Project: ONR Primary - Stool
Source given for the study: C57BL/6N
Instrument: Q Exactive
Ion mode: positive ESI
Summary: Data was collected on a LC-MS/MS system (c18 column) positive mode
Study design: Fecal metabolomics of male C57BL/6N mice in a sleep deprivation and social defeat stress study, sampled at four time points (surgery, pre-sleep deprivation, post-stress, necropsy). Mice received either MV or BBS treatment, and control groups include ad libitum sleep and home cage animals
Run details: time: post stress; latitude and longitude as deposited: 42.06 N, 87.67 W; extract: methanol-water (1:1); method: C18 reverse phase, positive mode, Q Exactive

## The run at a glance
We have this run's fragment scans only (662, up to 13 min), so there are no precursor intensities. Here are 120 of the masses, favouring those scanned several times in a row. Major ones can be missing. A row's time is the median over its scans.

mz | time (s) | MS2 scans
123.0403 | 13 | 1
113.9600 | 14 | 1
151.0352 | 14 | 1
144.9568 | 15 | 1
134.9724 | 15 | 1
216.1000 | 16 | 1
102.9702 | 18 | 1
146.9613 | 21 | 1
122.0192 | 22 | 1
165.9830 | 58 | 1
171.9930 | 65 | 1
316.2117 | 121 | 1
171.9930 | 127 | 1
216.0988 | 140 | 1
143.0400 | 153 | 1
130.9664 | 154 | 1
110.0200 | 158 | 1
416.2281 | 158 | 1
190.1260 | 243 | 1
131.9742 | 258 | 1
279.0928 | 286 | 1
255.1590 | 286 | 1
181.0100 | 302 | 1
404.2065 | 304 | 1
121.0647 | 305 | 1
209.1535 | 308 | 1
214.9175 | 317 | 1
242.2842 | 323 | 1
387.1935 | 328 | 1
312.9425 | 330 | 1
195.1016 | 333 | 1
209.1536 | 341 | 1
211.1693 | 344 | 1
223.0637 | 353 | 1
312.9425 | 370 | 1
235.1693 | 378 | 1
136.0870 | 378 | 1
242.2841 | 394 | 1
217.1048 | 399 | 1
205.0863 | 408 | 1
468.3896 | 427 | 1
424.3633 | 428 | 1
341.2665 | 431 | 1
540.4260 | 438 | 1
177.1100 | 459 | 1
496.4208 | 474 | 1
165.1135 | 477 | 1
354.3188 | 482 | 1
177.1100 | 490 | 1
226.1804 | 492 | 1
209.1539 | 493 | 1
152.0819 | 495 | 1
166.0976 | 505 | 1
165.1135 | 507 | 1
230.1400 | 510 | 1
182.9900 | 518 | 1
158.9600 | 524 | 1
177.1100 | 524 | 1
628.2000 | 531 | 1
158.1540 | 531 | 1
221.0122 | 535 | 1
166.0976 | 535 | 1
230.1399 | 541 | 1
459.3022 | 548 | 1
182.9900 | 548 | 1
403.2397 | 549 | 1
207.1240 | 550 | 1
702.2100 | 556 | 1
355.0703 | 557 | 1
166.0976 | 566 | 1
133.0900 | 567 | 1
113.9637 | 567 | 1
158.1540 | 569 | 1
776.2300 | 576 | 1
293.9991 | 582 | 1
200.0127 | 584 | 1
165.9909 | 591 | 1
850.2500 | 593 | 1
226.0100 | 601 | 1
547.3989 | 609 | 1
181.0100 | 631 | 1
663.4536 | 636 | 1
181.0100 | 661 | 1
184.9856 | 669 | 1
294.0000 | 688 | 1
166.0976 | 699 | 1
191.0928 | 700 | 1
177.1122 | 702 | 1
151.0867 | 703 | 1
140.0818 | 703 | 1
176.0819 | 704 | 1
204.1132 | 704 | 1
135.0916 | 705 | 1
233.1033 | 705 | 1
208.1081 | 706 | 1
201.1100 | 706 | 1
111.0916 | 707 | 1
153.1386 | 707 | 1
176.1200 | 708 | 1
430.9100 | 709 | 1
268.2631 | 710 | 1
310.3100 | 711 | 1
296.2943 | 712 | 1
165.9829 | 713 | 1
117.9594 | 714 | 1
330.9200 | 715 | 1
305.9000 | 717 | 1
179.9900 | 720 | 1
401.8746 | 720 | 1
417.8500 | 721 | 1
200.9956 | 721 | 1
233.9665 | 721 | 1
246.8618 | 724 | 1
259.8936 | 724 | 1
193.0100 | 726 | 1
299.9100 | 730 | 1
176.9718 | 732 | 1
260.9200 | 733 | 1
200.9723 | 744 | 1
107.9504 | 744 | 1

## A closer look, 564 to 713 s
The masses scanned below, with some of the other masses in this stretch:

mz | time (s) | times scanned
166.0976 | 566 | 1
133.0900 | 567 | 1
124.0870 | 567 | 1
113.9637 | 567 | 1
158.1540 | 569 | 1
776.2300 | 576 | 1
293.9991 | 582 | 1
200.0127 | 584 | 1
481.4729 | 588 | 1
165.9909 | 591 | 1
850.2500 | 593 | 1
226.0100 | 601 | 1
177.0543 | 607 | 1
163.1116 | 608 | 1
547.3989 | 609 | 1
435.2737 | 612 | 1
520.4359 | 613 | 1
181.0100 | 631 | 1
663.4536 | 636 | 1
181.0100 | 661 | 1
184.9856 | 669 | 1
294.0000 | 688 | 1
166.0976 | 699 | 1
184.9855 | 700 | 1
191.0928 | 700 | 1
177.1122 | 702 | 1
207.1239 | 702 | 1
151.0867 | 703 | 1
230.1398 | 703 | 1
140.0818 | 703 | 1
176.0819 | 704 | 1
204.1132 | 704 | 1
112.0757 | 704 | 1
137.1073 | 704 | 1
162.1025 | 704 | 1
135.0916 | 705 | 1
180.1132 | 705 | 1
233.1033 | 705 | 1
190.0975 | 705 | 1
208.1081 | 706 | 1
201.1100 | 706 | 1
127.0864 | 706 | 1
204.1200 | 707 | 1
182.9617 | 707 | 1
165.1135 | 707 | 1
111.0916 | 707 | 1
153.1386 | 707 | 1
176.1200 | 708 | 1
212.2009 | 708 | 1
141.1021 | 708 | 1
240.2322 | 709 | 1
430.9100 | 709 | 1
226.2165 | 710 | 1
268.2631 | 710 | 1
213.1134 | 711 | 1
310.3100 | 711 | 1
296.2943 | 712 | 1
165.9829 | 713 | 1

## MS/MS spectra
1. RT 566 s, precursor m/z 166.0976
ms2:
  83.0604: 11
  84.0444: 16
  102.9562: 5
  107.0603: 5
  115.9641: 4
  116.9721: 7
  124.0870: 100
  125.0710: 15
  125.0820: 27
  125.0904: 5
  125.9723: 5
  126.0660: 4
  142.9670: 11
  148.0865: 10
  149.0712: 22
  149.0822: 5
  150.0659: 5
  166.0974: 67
The ion is C8H12N3O+.
Assigned peaks: 166.0974 = C8H12N3O+ precursor; 150.0659 = C7H8N3O+ (CH4 lost); 149.0712 = C8H9N2O+ (NH3 lost); 148.0865 = C8H10N3+ (H2O lost); 126.0660 = C5H8N3O+ (C3H4 lost); 125.0710 = C6H9N2O+ (C2H3N lost); 124.0870 = C6H10N3+ (C2H2O lost); 107.0603 = C6H7N2+ (C2H5NO lost); 84.0444 = C4H6NO+ (C4H6N2 lost); 83.0604 = C4H7N2+ (C4H5NO lost)

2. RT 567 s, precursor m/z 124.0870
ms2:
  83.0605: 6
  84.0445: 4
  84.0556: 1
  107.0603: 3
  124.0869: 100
The ion is C6H10N3+. Class: Diazines.
Assigned peaks: 124.0869 = C6H10N3+ precursor; 107.0603 = C6H7N2+ (NH3 lost); 84.0556 = C3H6N3+ (C3H4 lost); 83.0605 = C4H7N2+ (C2H3N lost)

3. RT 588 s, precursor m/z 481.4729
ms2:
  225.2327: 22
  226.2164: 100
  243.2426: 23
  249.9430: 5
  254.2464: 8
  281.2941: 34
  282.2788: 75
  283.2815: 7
Likely formula C30H60N2O2 ([M+H]+, ion C30H61N2O2+).
Assigned peaks: 282.2788 = C18H36NO+; 281.2941 = C18H37N2+; 254.2464 = C16H32NO+; 243.2426 = C14H31N2O+; 226.2164 = C14H28NO+; 225.2327 = C14H29N2+
Chance of each structure for C30H60N2O2 [M+H]+: 0.18 CCCCCCCCCCCCCCCC(=O)NCCNC(=O)CCCCCCCCCCC (in silico); 0.82 something else

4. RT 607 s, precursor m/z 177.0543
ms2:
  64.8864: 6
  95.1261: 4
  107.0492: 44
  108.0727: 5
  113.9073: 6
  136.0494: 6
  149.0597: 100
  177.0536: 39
The ion is C10H9O3+.
Assigned peaks: 177.0536 = C10H9O3+ precursor; 149.0597 = C9H9O2+ (CO lost); 107.0492 = C7H7O+ (C3H2O2 lost)
Chance of each structure for C10H8O3 [M+H]+: 0.20 COc1ccc(C=O)c2c1C(=O)C2; 0.04 4H-chromen-7-yl formate, O=COc1ccc2c(c1)OC=CC2; 0.76 something else

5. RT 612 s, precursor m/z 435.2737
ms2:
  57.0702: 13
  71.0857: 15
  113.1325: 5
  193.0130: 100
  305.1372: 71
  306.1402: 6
Likely formula C25H38O6 ([M+H]+, ion C25H39O6+). Class: Benzene and substituted derivatives.
Assigned peaks: 305.1372 = C17H21O5+; 193.0130 = C9H5O5+; 113.1325 = C8H17+; 71.0857 = C5H11+; 57.0702 = C4H9+
Chance of each structure for C25H38O6 [M+H]+: 0.10 2,5-bis(2-ethylhexoxycarbonyl)benzoic acid, CCCCC(CC)COC(=O)c1ccc(C(=O)OCC(CC)CCCC)c(C(=O)O)c1; 0.06 2,4-Di-(2-ethylhexyl) trimellitate, CCCCC(CC)COC(=O)c1ccc(C(=O)O)c(C(=O)OCC(CC)CCCC)c1; 0.06 3,4-bis(2-ethylhexoxycarbonyl)benzoic acid, CCCCC(CC)COC(=O)c1ccc(C(=O)O)cc1C(=O)OCC(CC)CCCC; 0.04 2,5-bis(octoxycarbonyl)benzoic acid, CCCCCCCCOC(=O)c1ccc(C(=O)OCCCCCCCC)c(C(=O)O)c1; 0.74 something else

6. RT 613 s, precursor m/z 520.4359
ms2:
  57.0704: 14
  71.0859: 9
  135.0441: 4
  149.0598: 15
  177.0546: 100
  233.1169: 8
Likely formula C32H54O4 ([M+NH4]+, ion C32H58NO4+).
Assigned peaks: 233.1169 = C14H17O3+; 177.0546 = C10H9O3+; 149.0598 = C9H9O2+; 135.0441 = C8H7O2+; 71.0859 = C5H11+; 57.0704 = C4H9+

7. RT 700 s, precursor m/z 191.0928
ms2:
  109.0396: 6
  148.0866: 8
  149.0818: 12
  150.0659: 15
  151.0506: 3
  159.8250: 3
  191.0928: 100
The ion is C9H11N4O+.
Assigned peaks: 191.0928 = C9H11N4O+ precursor; 150.0659 = C7H8N3O+ (C2H3N lost); 149.0818 = C7H9N4+ (C2H2O lost); 148.0866 = C8H10N3+ (HNCO lost); 109.0396 = C5H5N2O+ (C4H6N2 lost)

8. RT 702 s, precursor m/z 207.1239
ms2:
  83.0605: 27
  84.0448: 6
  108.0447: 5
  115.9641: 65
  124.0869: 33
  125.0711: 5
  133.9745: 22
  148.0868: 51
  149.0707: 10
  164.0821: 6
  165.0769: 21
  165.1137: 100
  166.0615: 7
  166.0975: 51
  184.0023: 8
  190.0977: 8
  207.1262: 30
The ion is C10H15N4O+.
Assigned peaks: 207.1262 = C10H15N4O+ precursor; 190.0977 = C10H12N3O+ (NH3 lost); 166.0975 = C8H12N3O+ (C2H3N lost); 165.1137 = C8H13N4+ (C2H2O lost); 165.0769 = C7H9N4O+ (C3H6 lost); 164.0821 = C8H10N3O+ (C2H5N lost); 149.0707 = C8H9N2O+ (C2H6N2 lost); 148.0868 = C8H10N3+ (C2H5NO lost); 125.0711 = C6H9N2O+ (C4H6N2 lost); 124.0869 = C6H10N3+ (C4H5NO lost); 108.0447 = C6H6NO+ (C4H9N3 lost); 84.0448 = C4H6NO+; 83.0605 = C4H7N2+

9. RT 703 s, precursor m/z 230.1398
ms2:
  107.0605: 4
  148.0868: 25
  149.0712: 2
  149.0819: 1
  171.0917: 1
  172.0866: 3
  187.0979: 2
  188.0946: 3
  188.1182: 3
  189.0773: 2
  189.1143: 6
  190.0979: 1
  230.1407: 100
Likely formula C12H15N5 ([M+H]+, ion C12H16N5+).
Assigned peaks: 230.1407 = C12H16N5+ precursor; 189.1143 = C10H13N4+ (C2H3N lost); 188.1182 = C11H14N3+ (CH2N2 lost); 187.0979 = C10H11N4+ (C2H5N lost); 172.0866 = C10H10N3+ (C2H6N2 lost); 171.0917 = C11H11N2+ (CH5N3 lost); 149.0819 = C7H9N4+ (C5H7N lost); 148.0868 = C8H10N3+ (C4H6N2 lost); 107.0605 = C6H7N2+
Chance of each structure for C12H15N5 [M+H]+: 0.32 Cc1cc(Nc2cc(C)nc(C)n2)nc(C)n1; 0.68 something else

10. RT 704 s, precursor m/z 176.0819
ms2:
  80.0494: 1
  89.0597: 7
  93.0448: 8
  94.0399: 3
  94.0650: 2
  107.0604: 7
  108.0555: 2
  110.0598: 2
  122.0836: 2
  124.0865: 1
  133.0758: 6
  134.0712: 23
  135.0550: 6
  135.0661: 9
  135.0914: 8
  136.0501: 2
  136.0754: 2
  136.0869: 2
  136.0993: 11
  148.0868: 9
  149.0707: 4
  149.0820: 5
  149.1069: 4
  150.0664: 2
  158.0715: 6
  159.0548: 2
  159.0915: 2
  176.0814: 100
The ion is C9H10N3O+.
Assigned peaks: 176.0814 = C9H10N3O+ precursor; 159.0548 = C9H7N2O+ (NH3 lost); 158.0715 = C9H8N3+ (H2O lost); 150.0664 = C7H8N3O+ (C2H2 lost); 149.0707 = C8H9N2O+ (HCN lost); 148.0868 = C8H10N3+ (CO lost); 136.0754 = C8H10NO+ (CN2 lost); 136.0501 = C6H6N3O+ (C3H4 lost); 135.0550 = C7H7N2O+ (C2H3N lost); 134.0712 = C7H8N3+ (C2H2O lost); 133.0758 = C8H9N2+ (HNCO lost); 110.0598 = C6H8NO+ (C3H2N2 lost); 108.0555 = C5H6N3+ (C4H4O lost); 107.0604 = C6H7N2+ (C3H3NO lost); 94.0650 = C6H8N+ (C3H2N2O lost); 94.0399 = C4H4N3+ (C5H6O lost); 93.0448 = C5H5N2+ (C4H5NO lost); 80.0494 = C5H6N+ (C4H4N2O lost)

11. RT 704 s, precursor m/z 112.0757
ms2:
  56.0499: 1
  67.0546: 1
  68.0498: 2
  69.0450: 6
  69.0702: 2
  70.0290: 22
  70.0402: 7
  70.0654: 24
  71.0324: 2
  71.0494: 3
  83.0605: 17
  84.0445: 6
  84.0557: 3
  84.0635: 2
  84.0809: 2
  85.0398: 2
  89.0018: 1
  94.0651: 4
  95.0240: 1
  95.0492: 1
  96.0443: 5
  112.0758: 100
Likely formula C6H9NO ([M+H]+, ion C6H10NO+).
Assigned peaks: 112.0758 = C6H10NO+ precursor; 96.0443 = C5H6NO+ (CH4 lost); 95.0492 = C6H7O+ (NH3 lost); 94.0651 = C6H8N+ (H2O lost); 84.0809 = C5H10N+ (CO lost); 84.0445 = C4H6NO+ (C2H4 lost); 71.0494 = C4H7O+ (C2H3N lost); 70.0654 = C4H8N+ (C2H2O lost); 70.0290 = C3H4NO+ (C3H6 lost); 69.0702 = C5H9+ (HNCO lost); 68.0498 = C4H6N+ (C2H4O lost); 67.0546 = C5H7+ (CH3NO lost); 56.0499 = C3H6N+ (C3H4O lost)
Chance of each structure for C6H9NO [M+H]+: 0.08 N-Vinyl-2-pyrrolidone, C=CN1CCCC1=O; 0.05 2-methyl-3,5-dihydro-2H-pyridin-4-one, CC1CC(=O)CC=N1; 0.04 Cc1nc(C)c(C)o1; 0.03 4-[(E)-prop-1-enyl]azetidin-2-one, CC=CC1CC(=O)N1; 0.80 something else

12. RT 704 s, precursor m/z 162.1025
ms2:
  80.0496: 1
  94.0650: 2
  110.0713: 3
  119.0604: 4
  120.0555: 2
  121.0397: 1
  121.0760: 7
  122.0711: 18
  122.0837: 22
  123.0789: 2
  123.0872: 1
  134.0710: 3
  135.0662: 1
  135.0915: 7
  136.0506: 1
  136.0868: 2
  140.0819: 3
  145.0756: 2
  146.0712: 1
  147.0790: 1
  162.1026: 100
The ion is C9H12N3+.
Assigned peaks: 162.1026 = C9H12N3+ precursor; 146.0712 = C8H8N3+ (CH4 lost); 145.0756 = C9H9N2+ (NH3 lost); 136.0868 = C7H10N3+ (C2H2 lost); 135.0915 = C8H11N2+ (HCN lost); 134.0710 = C7H8N3+ (C2H4 lost); 122.0837 = C7H10N2+•; 122.0711 = C6H8N3+ (C3H4 lost); 121.0760 = C7H9N2+ (C2H3N lost); 120.0555 = C6H6N3+ (C3H6 lost); 119.0604 = C7H7N2+ (C2H5N lost); 110.0713 = C5H8N3+ (C4H4 lost); 94.0650 = C6H8N+ (C3H4N2 lost); 80.0496 = C5H6N+ (C4H6N2 lost)

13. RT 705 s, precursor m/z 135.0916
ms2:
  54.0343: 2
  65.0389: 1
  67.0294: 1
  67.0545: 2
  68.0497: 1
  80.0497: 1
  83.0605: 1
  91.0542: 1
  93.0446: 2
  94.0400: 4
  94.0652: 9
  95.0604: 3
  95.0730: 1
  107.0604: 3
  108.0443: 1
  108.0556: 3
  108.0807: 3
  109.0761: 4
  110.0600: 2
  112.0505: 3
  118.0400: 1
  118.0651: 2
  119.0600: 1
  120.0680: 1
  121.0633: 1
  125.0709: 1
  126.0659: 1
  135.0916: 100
The ion is C8H11N2+.
Assigned peaks: 135.0916 = C8H11N2+ precursor; 119.0600 = C7H7N2+ (CH4 lost); 118.0651 = C8H8N+ (NH3 lost); 109.0761 = C6H9N2+ (C2H2 lost); 108.0807 = C7H10N+ (HCN lost); 107.0604 = C6H7N2+ (C2H4 lost); 95.0604 = C5H7N2+ (C3H4 lost); 94.0652 = C6H8N+ (C2H3N lost); 93.0446 = C5H5N2+ (C3H6 lost); 91.0542 = C7H7+ (CH4N2 lost); 83.0605 = C4H7N2+ (C4H4 lost); 80.0497 = C5H6N+ (C3H5N lost); 68.0497 = C4H6N+ (C4H5N lost); 67.0545 = C5H7+ (C3H4N2 lost); 67.0294 = C3H3N2+ (C5H8 lost); 65.0389 = C5H5+ (C3H6N2 lost); 54.0343 = C3H4N+ (C5H7N lost)

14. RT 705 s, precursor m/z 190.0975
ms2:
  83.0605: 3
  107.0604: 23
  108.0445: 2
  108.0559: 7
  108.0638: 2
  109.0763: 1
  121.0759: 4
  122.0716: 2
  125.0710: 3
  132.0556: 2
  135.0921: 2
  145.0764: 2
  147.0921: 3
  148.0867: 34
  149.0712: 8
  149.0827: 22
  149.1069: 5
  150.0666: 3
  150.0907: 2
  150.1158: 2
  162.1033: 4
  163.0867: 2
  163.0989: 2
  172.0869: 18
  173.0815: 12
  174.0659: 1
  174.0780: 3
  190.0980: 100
The ion is C10H12N3O+.
Assigned peaks: 190.0980 = C10H12N3O+ precursor; 174.0659 = C9H8N3O+ (CH4 lost); 172.0869 = C10H10N3+ (H2O lost); 163.0867 = C9H11N2O+ (HCN lost); 162.1033 = C9H12N3+ (CO lost); 150.0907 = C9H12NO+ (CN2 lost); 150.0666 = C7H8N3O+ (C3H4 lost); 149.0827 = C9H11NO+•; 149.0712 = C8H9N2O+ (C2H3N lost); 148.0867 = C8H10N3+ (C2H2O lost); 147.0921 = C9H11N2+ (HNCO lost); 145.0764 = C9H9N2+ (CH3NO lost); 135.0921 = C8H11N2+ (C2HNO lost); 132.0556 = C7H6N3+ (C3H6O lost); 125.0710 = C6H9N2O+ (C4H3N lost); 122.0716 = C6H8N3+ (C4H4O lost); 121.0759 = C7H9N2+ (C3H3NO lost); 109.0763 = C6H9N2+ (C4H3NO lost); 108.0559 = C5H6N3+ (C5H6O lost); 108.0445 = C6H6NO+ (C4H6N2 lost); 107.0604 = C6H7N2+ (C4H5NO lost); 83.0605 = C4H7N2+

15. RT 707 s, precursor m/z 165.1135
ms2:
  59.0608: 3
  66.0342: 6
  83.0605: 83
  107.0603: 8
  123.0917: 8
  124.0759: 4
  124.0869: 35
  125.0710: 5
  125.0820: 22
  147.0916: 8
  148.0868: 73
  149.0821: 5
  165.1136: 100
The ion is C8H13N4+.
Assigned peaks: 165.1136 = C8H13N4+ precursor; 149.0821 = C7H9N4+ (CH4 lost); 148.0868 = C8H10N3+ (NH3 lost); 125.0820 = C5H9N4+ (C3H4 lost); 124.0869 = C6H10N3+ (C2H3N lost); 123.0917 = C7H11N2+ (CH2N2 lost); 107.0603 = C6H7N2+ (C2H6N2 lost); 83.0605 = C4H7N2+ (C4H6N2 lost); 66.0342 = C4H4N+ (C4H9N3 lost); 59.0608 = C2H7N2+

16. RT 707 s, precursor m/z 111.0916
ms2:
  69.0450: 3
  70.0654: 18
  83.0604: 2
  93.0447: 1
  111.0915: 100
The ion is C6H11N2+.
Assigned peaks: 111.0915 = C6H11N2+ precursor; 83.0604 = C4H7N2+ (C2H4 lost); 70.0654 = C4H8N+ (C2H3N lost); 69.0450 = C3H5N2+ (C3H6 lost)

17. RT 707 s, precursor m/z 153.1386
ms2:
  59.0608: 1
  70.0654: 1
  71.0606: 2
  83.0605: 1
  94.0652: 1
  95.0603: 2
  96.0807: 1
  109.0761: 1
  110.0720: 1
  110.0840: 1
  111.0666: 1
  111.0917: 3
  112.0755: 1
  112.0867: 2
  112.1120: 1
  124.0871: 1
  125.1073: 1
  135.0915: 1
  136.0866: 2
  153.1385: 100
The ion is C9H17N2+.
Assigned peaks: 153.1385 = C9H17N2+ precursor; 125.1073 = C7H13N2+ (C2H4 lost); 112.1120 = C7H14N+ (C2H3N lost); 111.0917 = C6H11N2+ (C3H6 lost); 109.0761 = C6H9N2+ (C3H8 lost); 96.0807 = C6H10N+ (C3H7N lost); 95.0603 = C5H7N2+ (C4H10 lost); 94.0652 = C6H8N+ (C3H9N lost); 83.0605 = C4H7N2+ (C5H10 lost); 71.0606 = C3H7N2+ (C6H10 lost); 70.0654 = C4H8N+ (C5H9N lost); 59.0608 = C2H7N2+ (C7H10 lost)

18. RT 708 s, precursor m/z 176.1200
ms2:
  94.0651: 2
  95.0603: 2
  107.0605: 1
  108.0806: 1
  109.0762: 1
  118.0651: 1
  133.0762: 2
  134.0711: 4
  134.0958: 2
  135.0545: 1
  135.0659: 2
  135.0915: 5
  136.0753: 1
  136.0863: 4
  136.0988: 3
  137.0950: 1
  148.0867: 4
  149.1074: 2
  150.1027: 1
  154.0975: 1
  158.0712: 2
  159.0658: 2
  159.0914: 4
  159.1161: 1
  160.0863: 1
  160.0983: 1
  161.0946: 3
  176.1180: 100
The ion is C10H14N3+.
Assigned peaks: 176.1180 = C10H14N3+ precursor; 161.0946 = C9H11N3+•; 160.0863 = C9H10N3+ (CH4 lost); 159.0914 = C10H11N2+ (NH3 lost); 150.1027 = C8H12N3+ (C2H2 lost); 149.1074 = C9H13N2+ (HCN lost); 148.0867 = C8H10N3+ (C2H4 lost); 137.0950 = C7H11N3+•; 136.0988 = C8H12N2+•; 136.0863 = C7H10N3+ (C3H4 lost); 135.0915 = C8H11N2+ (C2H3N lost); 134.0958 = C9H12N+ (CH2N2 lost); 134.0711 = C7H8N3+ (C3H6 lost); 133.0762 = C8H9N2+ (C2H5N lost); 118.0651 = C8H8N+ (C2H6N2 lost); 109.0762 = C6H9N2+ (C4H5N lost); 108.0806 = C7H10N+ (C3H4N2 lost); 107.0605 = C6H7N2+ (C4H7N lost); 95.0603 = C5H7N2+ (C5H7N lost); 94.0651 = C6H8N+ (C4H6N2 lost)

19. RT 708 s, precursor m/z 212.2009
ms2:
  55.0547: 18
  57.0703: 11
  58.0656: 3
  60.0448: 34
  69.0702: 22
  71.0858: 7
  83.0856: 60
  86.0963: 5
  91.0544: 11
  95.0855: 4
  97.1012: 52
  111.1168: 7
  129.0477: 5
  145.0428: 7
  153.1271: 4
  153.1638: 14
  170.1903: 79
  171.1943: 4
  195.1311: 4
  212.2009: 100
The ion is C13H26NO+.
Assigned peaks: 212.2009 = C13H26NO+ precursor; 170.1903 = C11H24N+ (C2H2O lost); 153.1638 = C11H21+ (C2H5NO lost); 153.1271 = C10H17O+ (C3H9N lost); 111.1168 = C8H15+; 97.1012 = C7H13+; 95.0855 = C7H11+; 91.0544 = C7H7+; 86.0963 = C5H12N+; 83.0856 = C6H11+; 71.0858 = C5H11+; 69.0702 = C5H9+; 60.0448 = C2H6NO+; 58.0656 = C3H8N+; 57.0703 = C4H9+; 55.0547 = C4H7+

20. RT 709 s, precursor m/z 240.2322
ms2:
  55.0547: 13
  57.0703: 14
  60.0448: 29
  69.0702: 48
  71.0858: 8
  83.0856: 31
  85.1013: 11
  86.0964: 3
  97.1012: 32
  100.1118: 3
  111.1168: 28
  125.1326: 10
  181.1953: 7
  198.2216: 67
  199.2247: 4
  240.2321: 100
Level 3: related to the [M+H-H2O]+ ion of N-(10-hydroxy-10-methylundecyl)acetamide, CC(=O)NCCCCCCCCCC(C)(C)O, with +CH2 (+14.0157 Da). That gives C15H30NO+. Likely change: one more CH2 (methylated form or homolog). The scaffold is a hypothesis.
Assigned peaks: 240.2321 = C15H30NO+ precursor; 198.2216 = C13H28N+ (C2H2O lost); 125.1326 = C9H17+; 111.1168 = C8H15+; 100.1118 = C6H14N+; 97.1012 = C7H13+; 85.1013 = C6H13+; 83.0856 = C6H11+; 71.0858 = C5H11+; 69.0702 = C5H9+; 60.0448 = C2H6NO+; 57.0703 = C4H9+; 55.0547 = C4H7+

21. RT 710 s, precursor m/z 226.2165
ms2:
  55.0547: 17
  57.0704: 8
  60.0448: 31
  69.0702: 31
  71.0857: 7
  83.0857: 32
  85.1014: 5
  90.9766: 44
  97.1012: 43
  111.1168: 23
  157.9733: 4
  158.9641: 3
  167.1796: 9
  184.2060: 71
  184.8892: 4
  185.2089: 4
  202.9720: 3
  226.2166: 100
The ion is C14H28NO+.
Assigned peaks: 226.2166 = C14H28NO+ precursor; 184.2060 = C12H26N+ (C2H2O lost); 167.1796 = C12H23+ (C2H5NO lost); 111.1168 = C8H15+; 97.1012 = C7H13+; 85.1014 = C6H13+; 83.0857 = C6H11+; 71.0857 = C5H11+; 69.0702 = C5H9+; 60.0448 = C2H6NO+; 57.0704 = C4H9+; 55.0547 = C4H7+

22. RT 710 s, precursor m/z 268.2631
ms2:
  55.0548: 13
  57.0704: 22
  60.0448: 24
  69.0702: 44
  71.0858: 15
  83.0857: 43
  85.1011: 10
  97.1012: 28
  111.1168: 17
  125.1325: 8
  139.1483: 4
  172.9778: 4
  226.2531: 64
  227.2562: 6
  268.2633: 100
Ion formula probably C17H34NO+.
Assigned peaks: 268.2633 = C17H34NO+ precursor; 226.2531 = C15H32N+ (C2H2O lost); 139.1483 = C10H19+; 125.1325 = C9H17+; 111.1168 = C8H15+; 97.1012 = C7H13+; 85.1011 = C6H13+; 83.0857 = C6H11+; 71.0858 = C5H11+; 69.0702 = C5H9+; 60.0448 = C2H6NO+; 57.0704 = C4H9+; 55.0548 = C4H7+

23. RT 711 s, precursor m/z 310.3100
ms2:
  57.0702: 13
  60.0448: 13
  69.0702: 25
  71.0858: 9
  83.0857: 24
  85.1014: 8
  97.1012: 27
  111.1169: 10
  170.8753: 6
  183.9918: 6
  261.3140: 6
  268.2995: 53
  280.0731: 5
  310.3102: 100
The ion is C20H40NO+.
Assigned peaks: 310.3102 = C20H40NO+ precursor; 268.2995 = C18H38N+ (C2H2O lost); 111.1169 = C8H15+; 97.1012 = C7H13+; 85.1014 = C6H13+; 83.0857 = C6H11+; 71.0858 = C5H11+; 69.0702 = C5H9+; 60.0448 = C2H6NO+; 57.0702 = C4H9+

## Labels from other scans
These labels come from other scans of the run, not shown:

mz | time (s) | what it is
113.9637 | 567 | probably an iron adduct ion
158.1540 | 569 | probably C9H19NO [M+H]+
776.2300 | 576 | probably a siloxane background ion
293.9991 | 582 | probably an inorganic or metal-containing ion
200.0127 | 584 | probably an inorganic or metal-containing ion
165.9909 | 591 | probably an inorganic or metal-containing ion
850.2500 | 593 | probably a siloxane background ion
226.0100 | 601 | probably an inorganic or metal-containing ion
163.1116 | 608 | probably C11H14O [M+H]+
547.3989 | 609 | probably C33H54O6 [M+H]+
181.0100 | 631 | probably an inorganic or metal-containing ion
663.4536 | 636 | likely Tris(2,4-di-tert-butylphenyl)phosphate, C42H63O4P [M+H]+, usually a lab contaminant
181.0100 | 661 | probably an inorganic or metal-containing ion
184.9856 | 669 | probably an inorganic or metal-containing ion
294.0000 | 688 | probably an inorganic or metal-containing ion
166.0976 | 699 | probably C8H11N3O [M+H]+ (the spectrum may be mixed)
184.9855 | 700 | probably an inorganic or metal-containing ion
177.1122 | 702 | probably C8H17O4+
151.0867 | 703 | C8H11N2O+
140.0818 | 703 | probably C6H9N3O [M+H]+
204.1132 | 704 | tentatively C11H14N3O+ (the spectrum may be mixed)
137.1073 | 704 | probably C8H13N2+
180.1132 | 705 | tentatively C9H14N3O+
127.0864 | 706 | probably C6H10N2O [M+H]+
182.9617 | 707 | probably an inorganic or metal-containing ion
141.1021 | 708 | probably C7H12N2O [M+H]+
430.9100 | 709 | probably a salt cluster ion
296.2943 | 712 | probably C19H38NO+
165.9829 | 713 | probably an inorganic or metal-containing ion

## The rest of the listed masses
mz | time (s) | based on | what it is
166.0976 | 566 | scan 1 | C8H12N3O+
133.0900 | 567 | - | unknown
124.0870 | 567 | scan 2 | C6H10N3+
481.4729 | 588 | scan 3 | probably C30H60N2O2 [M+H]+
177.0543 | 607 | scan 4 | C10H9O3+
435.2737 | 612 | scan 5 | probably C25H38O6 [M+H]+
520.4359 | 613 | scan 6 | probably C32H54O4 [M+NH4]+
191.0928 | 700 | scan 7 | C9H11N4O+
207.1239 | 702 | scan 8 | C10H15N4O+
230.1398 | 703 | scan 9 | probably C12H15N5 [M+H]+
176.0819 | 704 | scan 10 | C9H10N3O+
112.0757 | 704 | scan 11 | probably C6H9NO [M+H]+
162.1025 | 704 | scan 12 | C9H12N3+
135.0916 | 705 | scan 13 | C8H11N2+
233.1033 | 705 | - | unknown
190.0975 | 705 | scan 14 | C10H12N3O+
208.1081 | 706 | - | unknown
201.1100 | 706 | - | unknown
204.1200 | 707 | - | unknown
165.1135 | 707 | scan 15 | C8H13N4+
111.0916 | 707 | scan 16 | C6H11N2+
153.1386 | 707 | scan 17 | C9H17N2+
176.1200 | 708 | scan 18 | C10H14N3+
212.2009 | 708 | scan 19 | C13H26NO+
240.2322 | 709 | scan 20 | C15H30NO+
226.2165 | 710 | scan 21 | C14H28NO+
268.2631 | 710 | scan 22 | tentatively C17H34NO+
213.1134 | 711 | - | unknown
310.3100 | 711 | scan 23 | C20H40NO+